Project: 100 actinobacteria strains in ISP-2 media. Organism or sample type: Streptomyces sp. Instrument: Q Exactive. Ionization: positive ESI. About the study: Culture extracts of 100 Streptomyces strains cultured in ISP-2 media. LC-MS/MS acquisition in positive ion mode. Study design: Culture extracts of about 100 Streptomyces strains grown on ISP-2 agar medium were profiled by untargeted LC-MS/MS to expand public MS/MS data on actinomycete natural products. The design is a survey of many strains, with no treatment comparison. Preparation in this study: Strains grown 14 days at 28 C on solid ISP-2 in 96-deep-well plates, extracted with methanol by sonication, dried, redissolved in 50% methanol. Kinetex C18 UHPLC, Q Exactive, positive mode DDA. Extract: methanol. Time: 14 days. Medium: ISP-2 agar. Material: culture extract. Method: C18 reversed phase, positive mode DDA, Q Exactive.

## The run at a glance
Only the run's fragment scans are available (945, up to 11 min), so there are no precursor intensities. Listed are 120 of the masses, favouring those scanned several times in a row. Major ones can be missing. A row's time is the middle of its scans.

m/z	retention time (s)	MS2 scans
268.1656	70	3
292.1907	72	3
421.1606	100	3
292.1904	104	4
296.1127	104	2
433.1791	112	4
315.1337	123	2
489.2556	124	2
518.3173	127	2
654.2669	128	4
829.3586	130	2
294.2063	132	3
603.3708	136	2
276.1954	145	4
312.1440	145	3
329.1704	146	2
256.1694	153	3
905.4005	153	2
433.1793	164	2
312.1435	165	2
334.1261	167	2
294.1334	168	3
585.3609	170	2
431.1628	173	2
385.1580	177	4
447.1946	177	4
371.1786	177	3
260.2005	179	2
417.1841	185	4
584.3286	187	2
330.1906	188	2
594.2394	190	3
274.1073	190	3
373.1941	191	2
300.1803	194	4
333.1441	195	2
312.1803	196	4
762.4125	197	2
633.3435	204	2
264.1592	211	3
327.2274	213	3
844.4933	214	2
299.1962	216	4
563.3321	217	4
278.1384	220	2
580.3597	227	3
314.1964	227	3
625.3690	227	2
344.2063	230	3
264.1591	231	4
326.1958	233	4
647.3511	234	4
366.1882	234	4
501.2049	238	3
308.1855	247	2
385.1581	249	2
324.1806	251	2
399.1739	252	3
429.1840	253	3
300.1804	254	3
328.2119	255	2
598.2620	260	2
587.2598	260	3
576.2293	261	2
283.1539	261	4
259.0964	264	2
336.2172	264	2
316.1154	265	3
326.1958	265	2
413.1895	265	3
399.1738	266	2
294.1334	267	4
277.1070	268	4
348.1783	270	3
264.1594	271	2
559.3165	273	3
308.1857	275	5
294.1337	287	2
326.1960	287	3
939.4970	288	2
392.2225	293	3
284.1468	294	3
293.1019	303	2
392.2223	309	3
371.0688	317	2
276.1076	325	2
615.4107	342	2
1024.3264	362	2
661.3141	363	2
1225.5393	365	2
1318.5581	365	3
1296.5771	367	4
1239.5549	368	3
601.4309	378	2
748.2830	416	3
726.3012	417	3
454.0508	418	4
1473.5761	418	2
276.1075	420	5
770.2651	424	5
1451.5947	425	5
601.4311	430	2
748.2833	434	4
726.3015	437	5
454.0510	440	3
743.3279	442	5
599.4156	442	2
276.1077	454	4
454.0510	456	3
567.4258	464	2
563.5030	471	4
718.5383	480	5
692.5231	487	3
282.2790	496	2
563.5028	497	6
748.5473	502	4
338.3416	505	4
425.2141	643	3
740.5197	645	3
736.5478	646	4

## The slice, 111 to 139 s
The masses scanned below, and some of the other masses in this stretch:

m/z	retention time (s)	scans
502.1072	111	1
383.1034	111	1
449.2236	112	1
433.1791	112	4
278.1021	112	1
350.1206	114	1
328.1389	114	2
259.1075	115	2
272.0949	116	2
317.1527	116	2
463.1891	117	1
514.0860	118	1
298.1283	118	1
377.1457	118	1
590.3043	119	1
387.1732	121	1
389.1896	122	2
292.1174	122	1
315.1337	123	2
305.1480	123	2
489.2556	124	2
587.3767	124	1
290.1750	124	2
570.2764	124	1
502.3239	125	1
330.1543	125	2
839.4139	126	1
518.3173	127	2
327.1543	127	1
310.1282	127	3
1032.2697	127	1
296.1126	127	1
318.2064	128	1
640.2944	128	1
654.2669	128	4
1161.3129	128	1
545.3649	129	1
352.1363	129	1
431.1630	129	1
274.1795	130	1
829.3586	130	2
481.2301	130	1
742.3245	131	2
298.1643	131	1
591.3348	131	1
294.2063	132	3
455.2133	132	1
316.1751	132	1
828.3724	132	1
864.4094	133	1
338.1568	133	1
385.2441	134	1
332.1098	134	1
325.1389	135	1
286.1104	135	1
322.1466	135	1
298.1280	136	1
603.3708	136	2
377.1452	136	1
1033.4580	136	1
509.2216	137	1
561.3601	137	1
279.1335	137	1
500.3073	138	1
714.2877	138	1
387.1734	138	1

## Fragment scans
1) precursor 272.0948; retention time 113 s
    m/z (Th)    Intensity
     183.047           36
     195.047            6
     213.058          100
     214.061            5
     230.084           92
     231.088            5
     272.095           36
The ion is C12H18NO4S+. Estimated probability 0.99.
Peak formulas, by exact mass: 183.047 C9H11O2S+ loss of C3H7NO2; 195.047 C10H11O2S+ loss of C2H7NO2; 213.058 C10H13O3S+ loss of C2H5NO; 230.084 C10H16NO3S+ loss of C2H2O; 272.095 precursor

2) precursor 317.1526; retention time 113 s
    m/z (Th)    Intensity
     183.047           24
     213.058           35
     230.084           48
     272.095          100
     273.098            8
Tentative composition C14H25N2O4S+. Estimated probability 0.51.
Peak formulas, by exact mass: 183.047 C9H11O2S+ loss of C5H14N2O2; 213.058 C10H13O3S+ loss of C4H12N2O; 230.084 C10H16NO3S+ loss of C4H9NO; 272.095 C12H18NO4S+ loss of C2H7N

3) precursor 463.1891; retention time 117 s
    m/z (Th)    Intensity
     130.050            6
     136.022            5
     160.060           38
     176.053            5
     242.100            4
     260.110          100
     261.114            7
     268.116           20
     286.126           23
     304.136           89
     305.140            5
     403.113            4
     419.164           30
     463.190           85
Mass differences fit C8H13NO5 to 260.110. Fragments with one fitting formula: 130.050 C5H8NO3+. Candidate ion formulas, none certain: C23H31N2O6S+ 0.32. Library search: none.

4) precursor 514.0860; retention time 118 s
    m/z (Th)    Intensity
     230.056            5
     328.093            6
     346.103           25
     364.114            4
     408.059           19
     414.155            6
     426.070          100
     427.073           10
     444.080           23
Ion C19H21N3O12P+, likely [M+H]+ of C19H20N3O12P; structure open. Estimated probability 0.89.
Peak formulas, by exact mass: 230.056 C11H8N3O3+; 364.114 C16H18N3O7+ loss of C3H3O5P; 408.059 C16H15N3O8P+ loss of C3H6O4; 426.070 C16H17N3O9P+ loss of C3H4O3; 444.080 C16H19N3O10P+ loss of C3H2O2
Candidates, with the chance of each: C=C(OP(=O)(O)OCC(O)C(O)C(O)Cn1c2nc(=O)[nH]c(=O)c-2cc2ccc(O)cc21)C(=O)O as [M+H]+, p=17%; O=C(O)C(O)COP(=O)(O)OCC(O)C(O)C(O)Cn1c2cc(=O)ccc-2cc2c(=O)[nH]c(=O)[nH]c21 as [M+H-H2O]+, p=7%; other, p=76%

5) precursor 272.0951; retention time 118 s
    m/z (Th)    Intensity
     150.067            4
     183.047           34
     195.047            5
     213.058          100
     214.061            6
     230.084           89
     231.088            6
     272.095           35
The ion is C12H18NO4S+. Estimated probability 0.99.
Peak formulas, by exact mass: 183.047 C9H11O2S+ loss of C3H7NO2; 195.047 C10H11O2S+ loss of C2H7NO2; 213.058 C10H13O3S+ loss of C2H5NO; 230.084 C10H16NO3S+ loss of C2H2O; 272.095 precursor

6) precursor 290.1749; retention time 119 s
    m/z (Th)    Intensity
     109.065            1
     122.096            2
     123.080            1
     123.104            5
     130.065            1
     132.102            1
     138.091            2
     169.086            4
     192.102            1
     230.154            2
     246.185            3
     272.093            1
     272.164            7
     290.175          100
The ion is C17H24NO3+. Estimated probability 0.97.
Peak formulas, by exact mass: 109.065 C7H9O+ loss of C10H15NO2; 122.096 C8H12N+ loss of C9H12O3; 123.080 C8H11O+ loss of C9H13NO2; 130.065 C9H8N+ loss of C8H16O3; 132.102 C6H14NO2+ loss of C11H10O; 138.091 C8H12NO+ loss of C9H12O2; 169.086 C9H13O3+ loss of C8H11N; 192.102 C11H14NO2+ loss of C6H10O; 230.154 C15H20NO+ loss of C2H4O2; 246.185 C16H24NO+ loss of CO2; 272.164 C17H22NO2+ loss of H2O; 290.175 precursor

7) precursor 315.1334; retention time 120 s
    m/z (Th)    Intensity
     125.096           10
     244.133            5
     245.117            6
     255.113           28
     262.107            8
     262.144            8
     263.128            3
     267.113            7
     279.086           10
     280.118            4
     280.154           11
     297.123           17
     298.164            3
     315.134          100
Ion C17H19N2O4+, likely [M+H]+ of C17H18N2O4; structure open. Estimated probability 0.77.
Peak formulas, by exact mass: 125.096 C8H13O+ loss of C9H6N2O3; 244.133 C15H18NO2+ loss of C2HNO2; 245.117 C15H17O3+ loss of C2H2N2O; 255.113 C15H15N2O2+ loss of C2H4O2; 262.107 C14H16NO4+ loss of C3H3N; 267.113 C16H15N2O2+ loss of CH4O2; 297.123 C17H17N2O3+ loss of H2O; 315.134 precursor

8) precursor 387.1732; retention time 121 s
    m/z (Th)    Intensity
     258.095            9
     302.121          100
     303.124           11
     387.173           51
Candidate ion formulas, none certain: C21H27N2O3S+ 0.59. If right, neutral C21H26N2O3S, [M+H]+. If C21H27N2O3S+: peaks explained: 302.121 C17H20NO2S+, 258.095 C15H16NOS+. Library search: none.

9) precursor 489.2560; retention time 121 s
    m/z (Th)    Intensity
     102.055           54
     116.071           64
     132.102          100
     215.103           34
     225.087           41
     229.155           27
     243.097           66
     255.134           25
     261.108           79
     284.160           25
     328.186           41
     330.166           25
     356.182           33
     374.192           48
Ion C21H37N4O9+, likely [M+H]+ of C21H36N4O9; structure open. Estimated probability 0.96.
Peak formulas, by exact mass: 102.055 C4H8NO2+; 116.071 C5H10NO2+; 132.102 C6H14NO2+; 215.103 C9H15N2O4+; 225.087 C10H13N2O4+; 229.155 C11H21N2O3+; 243.097 C10H15N2O5+; 255.134 C12H19N2O4+; 261.108 C10H17N2O6+; 284.160 C13H22N3O4+; 328.186 C15H26N3O5+ loss of C6H11NO4; 330.166 C14H24N3O6+ loss of C7H13NO3; 356.182 C16H26N3O6+ loss of C5H11NO3; 374.192 C16H28N3O7+ loss of C5H9NO2

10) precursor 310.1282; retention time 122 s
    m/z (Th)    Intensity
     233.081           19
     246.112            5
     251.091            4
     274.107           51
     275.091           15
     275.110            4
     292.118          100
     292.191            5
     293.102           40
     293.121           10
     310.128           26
Ion C15H20NO6+, likely [M+H]+ of C15H19NO6; structure open. Estimated probability 0.97.
Peak formulas, by exact mass: 233.081 C13H13O4+ loss of C2H7NO2; 246.112 C14H16NO3+ loss of CH2O2 + H2O; 251.091 C13H15O5+ loss of C2H5NO; 274.107 C15H16NO4+ loss of 2 H2O; 275.091 C15H15O5+ loss of H2O + NH3; 292.118 C15H18NO5+ loss of H2O; 293.102 C15H17O6+ loss of NH3; 310.128 precursor

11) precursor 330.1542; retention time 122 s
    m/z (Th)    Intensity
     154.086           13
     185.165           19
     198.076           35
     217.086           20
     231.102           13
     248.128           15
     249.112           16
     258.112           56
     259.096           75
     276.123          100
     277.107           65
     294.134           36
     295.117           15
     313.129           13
The ion is C15H24NO7+. Estimated probability 1.00.
Peak formulas, by exact mass: 154.086 C8H12NO2+ loss of C7H12O5; 198.076 C9H12NO4+ loss of C6H12O3; 217.086 C13H13O3+; 231.102 C14H15O3+; 248.128 C14H18NO3+; 249.112 C14H17O4+; 258.112 C15H16NO3+; 259.096 C15H15O4+; 276.123 C15H18NO4+ loss of 3 H2O; 277.107 C15H17O5+ loss of 2 H2O + NH3; 294.134 C15H20NO5+ loss of 2 H2O; 295.117 C15H19O6+ loss of H2O + NH3; 313.129 C15H21O7+ loss of NH3

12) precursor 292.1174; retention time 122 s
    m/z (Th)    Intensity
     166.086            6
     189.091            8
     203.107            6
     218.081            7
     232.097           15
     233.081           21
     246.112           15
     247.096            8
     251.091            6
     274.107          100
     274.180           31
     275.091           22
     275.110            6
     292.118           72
The ion is C15H18NO5+. Estimated probability 0.99.
Peak formulas, by exact mass: 166.086 C9H12NO2+ loss of C6H6O3; 189.091 C12H13O2+ loss of C3H5NO3; 203.107 C13H15O2+ loss of C2H3NO3; 218.081 C12H12NO3+ loss of C3H6O2; 232.097 C13H14NO3+ loss of C2H4O2; 233.081 C13H13O4+ loss of C2H5NO; 246.112 C14H16NO3+ loss of CH2O2; 247.096 C14H15O4+ loss of CH3NO; 251.091 C13H15O5+ loss of C2H3N; 274.107 C15H16NO4+ loss of H2O; 275.091 C15H15O5+ loss of NH3; 292.118 precursor

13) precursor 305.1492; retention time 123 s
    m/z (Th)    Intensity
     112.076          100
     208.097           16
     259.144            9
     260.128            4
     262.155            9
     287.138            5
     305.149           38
Ion C16H21N2O4+, likely [M+H]+ of C16H20N2O4; structure open. Estimated probability 0.95. Class: Carboxylic acids and derivatives.
Peak formulas, by exact mass: 112.076 C6H10NO+ loss of C10H11NO3; 208.097 C11H14NO3+ loss of C5H7NO; 259.144 C15H19N2O2+ loss of CH2O2; 260.128 C15H18NO3+ loss of CH3NO; 287.138 C16H19N2O3+ loss of H2O; 305.149 precursor
Candidates for C16H20N2O4 [M+H]+, with the chance of each: CC(=O)N1CCCC1C(=O)NC(Cc1ccccc1)C(=O)O, p=23%; CC(=O)NC(Cc1ccccc1)C(=O)N1CCCC1C(=O)O, p=4%; other, p=73%

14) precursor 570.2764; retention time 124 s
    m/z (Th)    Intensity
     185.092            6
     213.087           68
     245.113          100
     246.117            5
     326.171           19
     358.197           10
No formula scored well. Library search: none.

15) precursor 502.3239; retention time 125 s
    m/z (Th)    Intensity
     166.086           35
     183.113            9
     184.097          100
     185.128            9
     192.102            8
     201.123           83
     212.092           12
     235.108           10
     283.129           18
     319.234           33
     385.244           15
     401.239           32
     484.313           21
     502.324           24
[M+H]+ of C23H43N5O7; best candidate, uncertain: NCCCCCN(O)C(=O)CCC(=O)NCCCCCN(O)C(=O)CCC(=O)NCCCCC=O. Estimated probability 0.69. Class: Fatty Acyls.
Peak formulas, by exact mass: 166.086 C9H12NO2+; 183.113 C9H15N2O2+; 184.097 C9H14NO3+; 185.128 C9H17N2O2+; 192.102 C11H14NO2+; 201.123 C9H17N2O3+; 212.092 C10H14NO4+; 235.108 C12H15N2O3+; 283.129 C13H19N2O5+; 319.234 C14H31N4O4+ loss of C9H13NO3; 385.244 C18H33N4O5+ loss of C5H11NO2; 401.239 C18H33N4O6+ loss of C5H11NO; 484.313 C23H42N5O6+ loss of H2O; 502.324 precursor
Candidates for C23H43N5O7 [M+H]+, with the chance of each: NCCCCCN(O)C(=O)CCC(=O)NCCCCCN(O)C(=O)CCC(=O)NCCCCC=O, p=69%; other, p=31%

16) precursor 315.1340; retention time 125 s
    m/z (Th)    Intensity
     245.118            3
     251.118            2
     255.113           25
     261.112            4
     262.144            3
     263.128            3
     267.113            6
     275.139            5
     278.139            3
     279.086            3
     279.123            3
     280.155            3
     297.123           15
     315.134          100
Ion C17H19N2O4+, likely [M+H]+ of C17H18N2O4; structure open. Estimated probability 0.84.
Peak formulas, by exact mass: 245.118 C15H17O3+ loss of C2H2N2O; 251.118 C16H15N2O+ loss of CH2O2 + H2O; 255.113 C15H15N2O2+ loss of C2H4O2; 261.112 C15H17O4+ loss of C2H2N2; 267.113 C16H15N2O2+ loss of CH4O2; 297.123 C17H17N2O3+ loss of H2O; 315.134 precursor

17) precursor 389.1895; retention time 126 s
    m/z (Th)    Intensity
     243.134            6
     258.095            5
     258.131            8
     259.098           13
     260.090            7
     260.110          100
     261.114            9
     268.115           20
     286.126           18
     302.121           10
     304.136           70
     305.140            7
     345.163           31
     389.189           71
Candidate ion formulas, none certain: C21H29N2O3S+ 0.54. If right, neutral C21H28N2O3S, [M+H]+. If C21H29N2O3S+: assigned product ions: 345.163 C19H25N2O2S+, 304.136 C17H22NO2S+, 302.121 C17H20NO2S+, 286.126 C17H20NOS+, 268.115 C17H18NS+, 260.110 C15H18NOS+, 258.131 C16H20NS+, 258.095 C15H16NOS+. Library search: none.

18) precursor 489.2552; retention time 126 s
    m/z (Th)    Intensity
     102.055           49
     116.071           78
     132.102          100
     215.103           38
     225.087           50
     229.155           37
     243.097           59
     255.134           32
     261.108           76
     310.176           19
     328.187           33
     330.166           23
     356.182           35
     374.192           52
Ion C21H37N4O9+, likely [M+H]+ of C21H36N4O9; structure open. Estimated probability 0.97.
Peak formulas, by exact mass: 102.055 C4H8NO2+; 116.071 C5H10NO2+; 132.102 C6H14NO2+; 215.103 C9H15N2O4+; 225.087 C10H13N2O4+; 229.155 C11H21N2O3+; 243.097 C10H15N2O5+; 255.134 C12H19N2O4+; 261.108 C10H17N2O6+; 310.176 C15H24N3O4+ loss of C6H13NO5; 328.187 C15H26N3O5+ loss of C6H11NO4; 330.166 C14H24N3O6+ loss of C7H13NO3; 356.182 C16H26N3O6+ loss of C5H11NO3; 374.192 C16H28N3O7+ loss of C5H9NO2

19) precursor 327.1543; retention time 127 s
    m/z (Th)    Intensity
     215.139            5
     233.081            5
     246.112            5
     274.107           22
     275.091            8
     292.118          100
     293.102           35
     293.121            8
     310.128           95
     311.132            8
Tentative composition C15H23N2O6+. Estimated probability 0.87.
Peak formulas, by exact mass: 215.139 C10H19N2O3+ loss of C5H4O3; 233.081 C13H13O4+; 246.112 C14H16NO3+; 274.107 C15H16NO4+ loss of 2 H2O + NH3; 292.118 C15H18NO5+ loss of H2O + NH3; 310.128 C15H20NO6+ loss of NH3

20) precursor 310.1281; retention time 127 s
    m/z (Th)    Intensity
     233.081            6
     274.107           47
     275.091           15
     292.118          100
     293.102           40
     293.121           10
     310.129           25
Ion C15H20NO6+, likely [M+H]+ of C15H19NO6; structure open. Estimated probability 0.98.
Peak formulas, by exact mass: 233.081 C13H13O4+ loss of C2H7NO2; 274.107 C15H16NO4+ loss of 2 H2O; 275.091 C15H15O5+ loss of H2O + NH3; 292.118 C15H18NO5+ loss of H2O; 293.102 C15H17O6+ loss of NH3; 310.129 precursor

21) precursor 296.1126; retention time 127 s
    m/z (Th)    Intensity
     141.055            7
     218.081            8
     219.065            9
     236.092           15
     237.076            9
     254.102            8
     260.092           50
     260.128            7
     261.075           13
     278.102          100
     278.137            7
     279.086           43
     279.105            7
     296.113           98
Ion C14H18NO6+, likely [M+H]+ of C14H17NO6; structure open. Estimated probability 0.92.
Peak formulas, by exact mass: 141.055 C7H9O3+ loss of C7H9NO3; 218.081 C12H12NO3+ loss of C2H6O3; 219.065 C12H11O4+ loss of C2H7NO2; 236.092 C12H14NO4+ loss of C2H4O2; 237.076 C12H13O5+ loss of C2H5NO; 254.102 C12H16NO5+ loss of C2H2O; 260.092 C14H14NO4+ loss of 2 H2O; 261.075 C14H13O5+ loss of H2O + NH3; 278.102 C14H16NO5+ loss of H2O; 279.086 C14H15O6+ loss of NH3; 296.113 precursor

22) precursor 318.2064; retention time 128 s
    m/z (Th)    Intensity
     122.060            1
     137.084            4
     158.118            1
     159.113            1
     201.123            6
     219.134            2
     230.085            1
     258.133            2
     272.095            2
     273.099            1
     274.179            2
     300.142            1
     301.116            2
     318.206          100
Tentative composition C19H28NO3+.

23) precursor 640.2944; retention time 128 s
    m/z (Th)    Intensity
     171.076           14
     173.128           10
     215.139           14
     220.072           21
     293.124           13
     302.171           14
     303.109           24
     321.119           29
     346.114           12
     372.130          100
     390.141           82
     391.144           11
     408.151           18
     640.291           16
Fragments with one fitting formula: 171.076 C7H11N2O3+. No formula scored well. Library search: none.

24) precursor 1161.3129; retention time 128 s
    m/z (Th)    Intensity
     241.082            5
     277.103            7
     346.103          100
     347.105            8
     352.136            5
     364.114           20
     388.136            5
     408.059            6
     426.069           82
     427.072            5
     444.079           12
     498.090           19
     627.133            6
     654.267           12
[M+H]+ of C44H57N8O27P; best candidate, uncertain: CC(OP(=O)(O)OCC(O)C(O)C(O)Cn1c2cc(=O)ccc-2cc2c(=O)[nH]c(O)nc21)C(=O)NC(CCC(=O)NC(CCC(=O)NC(CCC(=O)NC(CCC(=O)NC(CCC(=O)O)C(=O)O)C(=O)O)C(=O)O)C(=O)O)C(=O)O. Estimated probability 0.50. Class: Carboxylic acids and derivatives.
Candidates for C44H57N8O27P [M+H]+, with the chance of each: CC(OP(=O)(O)OCC(O)C(O)C(O)Cn1c2cc(=O)ccc-2cc2c(=O)[nH]c(O)nc21)C(=O)NC(CCC(=O)NC(CCC(=O)NC(CCC(=O)NC(CCC(=O)NC(CCC(=O)O)C(=O)O)C(=O)O)C(=O)O)C(=O)O)C(=O)O, p=50%; other, p=50%

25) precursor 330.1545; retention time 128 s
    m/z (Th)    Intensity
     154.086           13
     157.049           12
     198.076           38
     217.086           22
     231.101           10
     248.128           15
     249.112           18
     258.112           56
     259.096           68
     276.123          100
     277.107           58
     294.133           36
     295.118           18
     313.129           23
The ion is C15H24NO7+. Estimated probability 1.00.
Peak formulas, by exact mass: 154.086 C8H12NO2+ loss of C7H12O5; 157.049 C7H9O4+ loss of C8H15NO3; 198.076 C9H12NO4+ loss of C6H12O3; 217.086 C13H13O3+; 231.101 C14H15O3+; 248.128 C14H18NO3+; 249.112 C14H17O4+; 258.112 C15H16NO3+; 259.096 C15H15O4+; 276.123 C15H18NO4+ loss of 3 H2O; 277.107 C15H17O5+ loss of 2 H2O + NH3; 294.133 C15H20NO5+ loss of 2 H2O; 295.118 C15H19O6+ loss of H2O + NH3; 313.129 C15H21O7+ loss of NH3

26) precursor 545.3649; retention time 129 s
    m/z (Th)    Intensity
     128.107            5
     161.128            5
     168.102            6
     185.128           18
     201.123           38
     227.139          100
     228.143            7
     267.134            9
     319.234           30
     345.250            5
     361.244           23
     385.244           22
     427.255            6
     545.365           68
Ion C25H49N6O7+, likely [M+H]+ of C25H48N6O7; structure open. Estimated probability 0.97. Class: Fatty Acyls.
Peak formulas, by exact mass: 128.107 C7H14NO+; 161.128 C7H17N2O2+; 168.102 C9H14NO2+; 185.128 C9H17N2O2+; 201.123 C9H17N2O3+; 227.139 C11H19N2O3+; 319.234 C14H31N4O4+; 345.250 C16H33N4O4+; 361.244 C16H33N4O5+ loss of C9H16N2O2; 385.244 C18H33N4O5+ loss of C7H16N2O2; 427.255 C20H35N4O6+ loss of C5H14N2O; 545.365 precursor
Candidates for C25H48N6O7 [M+H]+, with the chance of each: CC(=O)N(O)CCCCCNC(=O)CCC(=O)N(O)CCCCCNC(=O)CCC(=O)NCCCCCN, p=15%; CC(=O)NCCCCCNC(=O)CCC(=O)N(O)CCCCCNC(=O)CCC(=O)N(O)CCCCCN, p=8%; CC(=O)N(O)CCCCCNC(=O)CCC(=O)NCCCCCNC(=O)CCC(=O)N(O)CCCCCN, p=5%; other, p=72%

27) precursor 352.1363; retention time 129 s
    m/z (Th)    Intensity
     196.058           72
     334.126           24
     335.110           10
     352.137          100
Ion C15H23NNaO7+, likely [M+Na]+ of C15H23NO7; structure open. Another ion of the same compound would help confirm this. Estimated probability 0.77.
Peak formulas, by exact mass: 196.058 C7H11NNaO4+ loss of C8H12O3; 334.126 C15H21NNaO6+ loss of H2O; 335.110 C15H20NaO7+ loss of NH3; 352.137 precursor

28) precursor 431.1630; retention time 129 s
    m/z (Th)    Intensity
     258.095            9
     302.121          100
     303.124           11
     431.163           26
Mass differences fit C5H7NO3 to 302.121. Candidate ion formulas, none certain: C22H27N2O5S+ 0.67. If right, neutral C22H26N2O5S, [M+H]+. If C22H27N2O5S+: assigned ions: 302.121 C17H20NO2S+, 258.095 C15H16NOS+. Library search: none.

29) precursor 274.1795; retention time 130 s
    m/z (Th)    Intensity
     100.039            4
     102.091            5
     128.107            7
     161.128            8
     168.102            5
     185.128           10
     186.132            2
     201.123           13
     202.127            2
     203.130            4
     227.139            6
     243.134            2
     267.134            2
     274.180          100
Fragments with one fitting formula: 102.091 C5H12NO+, 100.039 C4H6NO2+. No formula scored well. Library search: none.

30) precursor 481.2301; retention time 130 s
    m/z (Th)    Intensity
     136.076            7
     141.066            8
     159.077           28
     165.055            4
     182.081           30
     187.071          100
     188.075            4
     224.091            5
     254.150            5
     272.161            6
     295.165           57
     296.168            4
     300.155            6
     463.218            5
Tentative composition C22H33N4O8+. Estimated probability 0.63.
Peak formulas, by exact mass: 136.076 C8H10NO+; 141.066 C6H9N2O2+; 159.077 C6H11N2O3+; 165.055 C9H9O3+; 182.081 C9H12NO3+; 187.071 C7H11N2O4+; 224.091 C11H14NO4+; 254.150 C12H20N3O3+; 272.161 C12H22N3O4+; 295.165 C15H23N2O4+ loss of C7H10N2O4; 300.155 C13H22N3O5+ loss of C9H11NO3; 463.218 C22H31N4O7+ loss of H2O

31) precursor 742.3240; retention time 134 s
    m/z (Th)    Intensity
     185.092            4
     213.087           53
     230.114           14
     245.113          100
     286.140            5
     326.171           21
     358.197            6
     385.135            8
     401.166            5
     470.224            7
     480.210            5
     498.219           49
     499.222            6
Tentative composition C31H48N7O14+. Another ion of the same compound would help confirm this. Estimated probability 0.66.
Peak formulas, by exact mass: 185.092 C8H13N2O3+; 213.087 C9H13N2O4+; 230.114 C9H16N3O4+

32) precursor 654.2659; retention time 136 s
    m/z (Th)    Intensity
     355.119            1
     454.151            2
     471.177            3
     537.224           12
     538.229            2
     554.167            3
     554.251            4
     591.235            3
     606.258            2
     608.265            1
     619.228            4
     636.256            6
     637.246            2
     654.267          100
Mass differences fit H2O to 636.256, H2O + NH3 to 619.228. Candidate ion formulas, none certain: C33H40N3O11+ 0.15. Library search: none.

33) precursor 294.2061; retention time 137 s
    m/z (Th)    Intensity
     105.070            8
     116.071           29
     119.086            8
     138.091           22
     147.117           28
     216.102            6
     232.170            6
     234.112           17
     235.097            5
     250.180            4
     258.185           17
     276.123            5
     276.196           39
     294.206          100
The ion is C17H28NO3+. Estimated probability 1.00.
Peak formulas, by exact mass: 105.070 C8H9+ loss of C9H19NO3; 116.071 C5H10NO2+ loss of C12H18O; 119.086 C9H11+ loss of C8H17NO3; 138.091 C8H12NO+ loss of C9H16O2; 147.117 C11H15+ loss of C6H13NO3; 232.170 C15H22NO+ loss of C2H6O2; 250.180 C15H24NO2+ loss of C2H4O; 258.185 C17H24NO+ loss of 2 H2O; 276.196 C17H26NO2+ loss of H2O; 294.206 precursor

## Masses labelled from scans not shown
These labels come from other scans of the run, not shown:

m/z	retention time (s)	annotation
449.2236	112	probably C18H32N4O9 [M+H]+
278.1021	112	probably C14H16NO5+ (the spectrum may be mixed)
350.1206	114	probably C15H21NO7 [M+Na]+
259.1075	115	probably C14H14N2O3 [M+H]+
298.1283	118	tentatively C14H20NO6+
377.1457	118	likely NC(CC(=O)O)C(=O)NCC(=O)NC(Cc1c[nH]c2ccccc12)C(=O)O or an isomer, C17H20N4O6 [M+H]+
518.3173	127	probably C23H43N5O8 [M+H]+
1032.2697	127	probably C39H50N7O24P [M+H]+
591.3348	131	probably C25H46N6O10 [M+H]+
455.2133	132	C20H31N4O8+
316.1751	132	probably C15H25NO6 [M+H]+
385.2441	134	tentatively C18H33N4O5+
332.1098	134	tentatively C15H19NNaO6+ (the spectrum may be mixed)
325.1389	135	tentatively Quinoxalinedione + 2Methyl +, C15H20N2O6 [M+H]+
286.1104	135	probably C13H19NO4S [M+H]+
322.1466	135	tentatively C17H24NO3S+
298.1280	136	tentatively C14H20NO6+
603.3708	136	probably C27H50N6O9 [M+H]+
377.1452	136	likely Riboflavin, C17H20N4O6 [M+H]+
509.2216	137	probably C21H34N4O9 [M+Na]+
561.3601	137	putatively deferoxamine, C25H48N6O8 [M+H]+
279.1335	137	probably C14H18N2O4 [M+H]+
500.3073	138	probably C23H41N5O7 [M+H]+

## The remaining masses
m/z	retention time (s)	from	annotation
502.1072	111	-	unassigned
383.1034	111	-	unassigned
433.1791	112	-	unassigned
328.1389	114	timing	probably [M+H]+ of the molecule that gives 350.1206 (C15H21NO7)
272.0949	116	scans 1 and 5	C12H18NO4S+
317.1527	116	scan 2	tentatively C14H25N2O4S+
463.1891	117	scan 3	unassigned
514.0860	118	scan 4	probably C19H20N3O12P [M+H]+
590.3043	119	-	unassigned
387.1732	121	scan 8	unassigned
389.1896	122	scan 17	unassigned
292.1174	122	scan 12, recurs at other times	C15H18NO5+ (perhaps background, or a peak's tail)
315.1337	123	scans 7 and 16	probably C17H18N2O4 [M+H]+
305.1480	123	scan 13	probably C16H20N2O4 [M+H]+
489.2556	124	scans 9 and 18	probably C21H36N4O9 [M+H]+
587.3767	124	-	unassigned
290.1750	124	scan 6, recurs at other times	C17H24NO3+ (perhaps background, or a peak's tail)
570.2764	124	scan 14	unassigned
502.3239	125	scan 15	tentatively NCCCCCN(O)C(=O)CCC(=O)NCCCCCN(O)C(=O)CCC(=O)NCCCCC=O, C23H43N5O7 [M+H]+
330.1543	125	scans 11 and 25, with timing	probably [M+H]+ of the molecule that gives 352.1363 (C15H23NO7)
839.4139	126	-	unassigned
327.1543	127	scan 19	tentatively C15H23N2O6+
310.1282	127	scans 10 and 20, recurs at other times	probably C15H19NO6 [M+H]+ (perhaps background, or a peak's tail)
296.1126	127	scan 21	probably C14H17NO6 [M+H]+
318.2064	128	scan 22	tentatively C19H28NO3+
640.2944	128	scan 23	unassigned
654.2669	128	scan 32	unassigned
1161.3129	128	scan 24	tentatively CC(OP(=O)(O)OCC(O)C(O)C(O)Cn1c2cc(=O)ccc-2cc2c(=O)[nH]c(O)nc21)C(=O)NC(CCC(=O)NC(CCC(=O)NC(CCC(=O)NC(CCC(=O)NC(CCC(=O)O)C(=O)O)C(=O)O)C(=O)O)C(=O)O)C(=O)O, C44H57N8O27P [M+H]+
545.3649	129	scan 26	probably C25H48N6O7 [M+H]+
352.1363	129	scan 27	probably C15H23NO7 [M+Na]+
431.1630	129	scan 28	unassigned
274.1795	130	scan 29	unassigned
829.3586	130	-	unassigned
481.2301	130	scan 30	tentatively C22H33N4O8+
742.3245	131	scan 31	tentatively C31H48N7O14+
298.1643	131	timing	probably [M+H-H2O]+ of the molecule that gives 316.1751 (C15H25NO6)
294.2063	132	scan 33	C17H28NO3+
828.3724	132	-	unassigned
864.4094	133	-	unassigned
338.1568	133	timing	probably [M+Na]+ of the molecule that gives 316.1751 (C15H25NO6)
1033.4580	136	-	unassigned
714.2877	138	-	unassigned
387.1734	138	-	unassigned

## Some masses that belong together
- At 114 s, 2 masses probably come from one molecule, C15H21NO7: 350.1206 [M+Na]+ and 328.1389 [M+H]+.
- At 129 s, 2 masses probably come from one molecule, C15H23NO7: 352.1363 [M+Na]+ and 330.1543 [M+H]+.
- At 132 s, 3 masses probably come from one molecule, C15H25NO6: 316.1751 [M+H]+, 338.1568 [M+Na]+ and 298.1643 [M+H-H2O]+.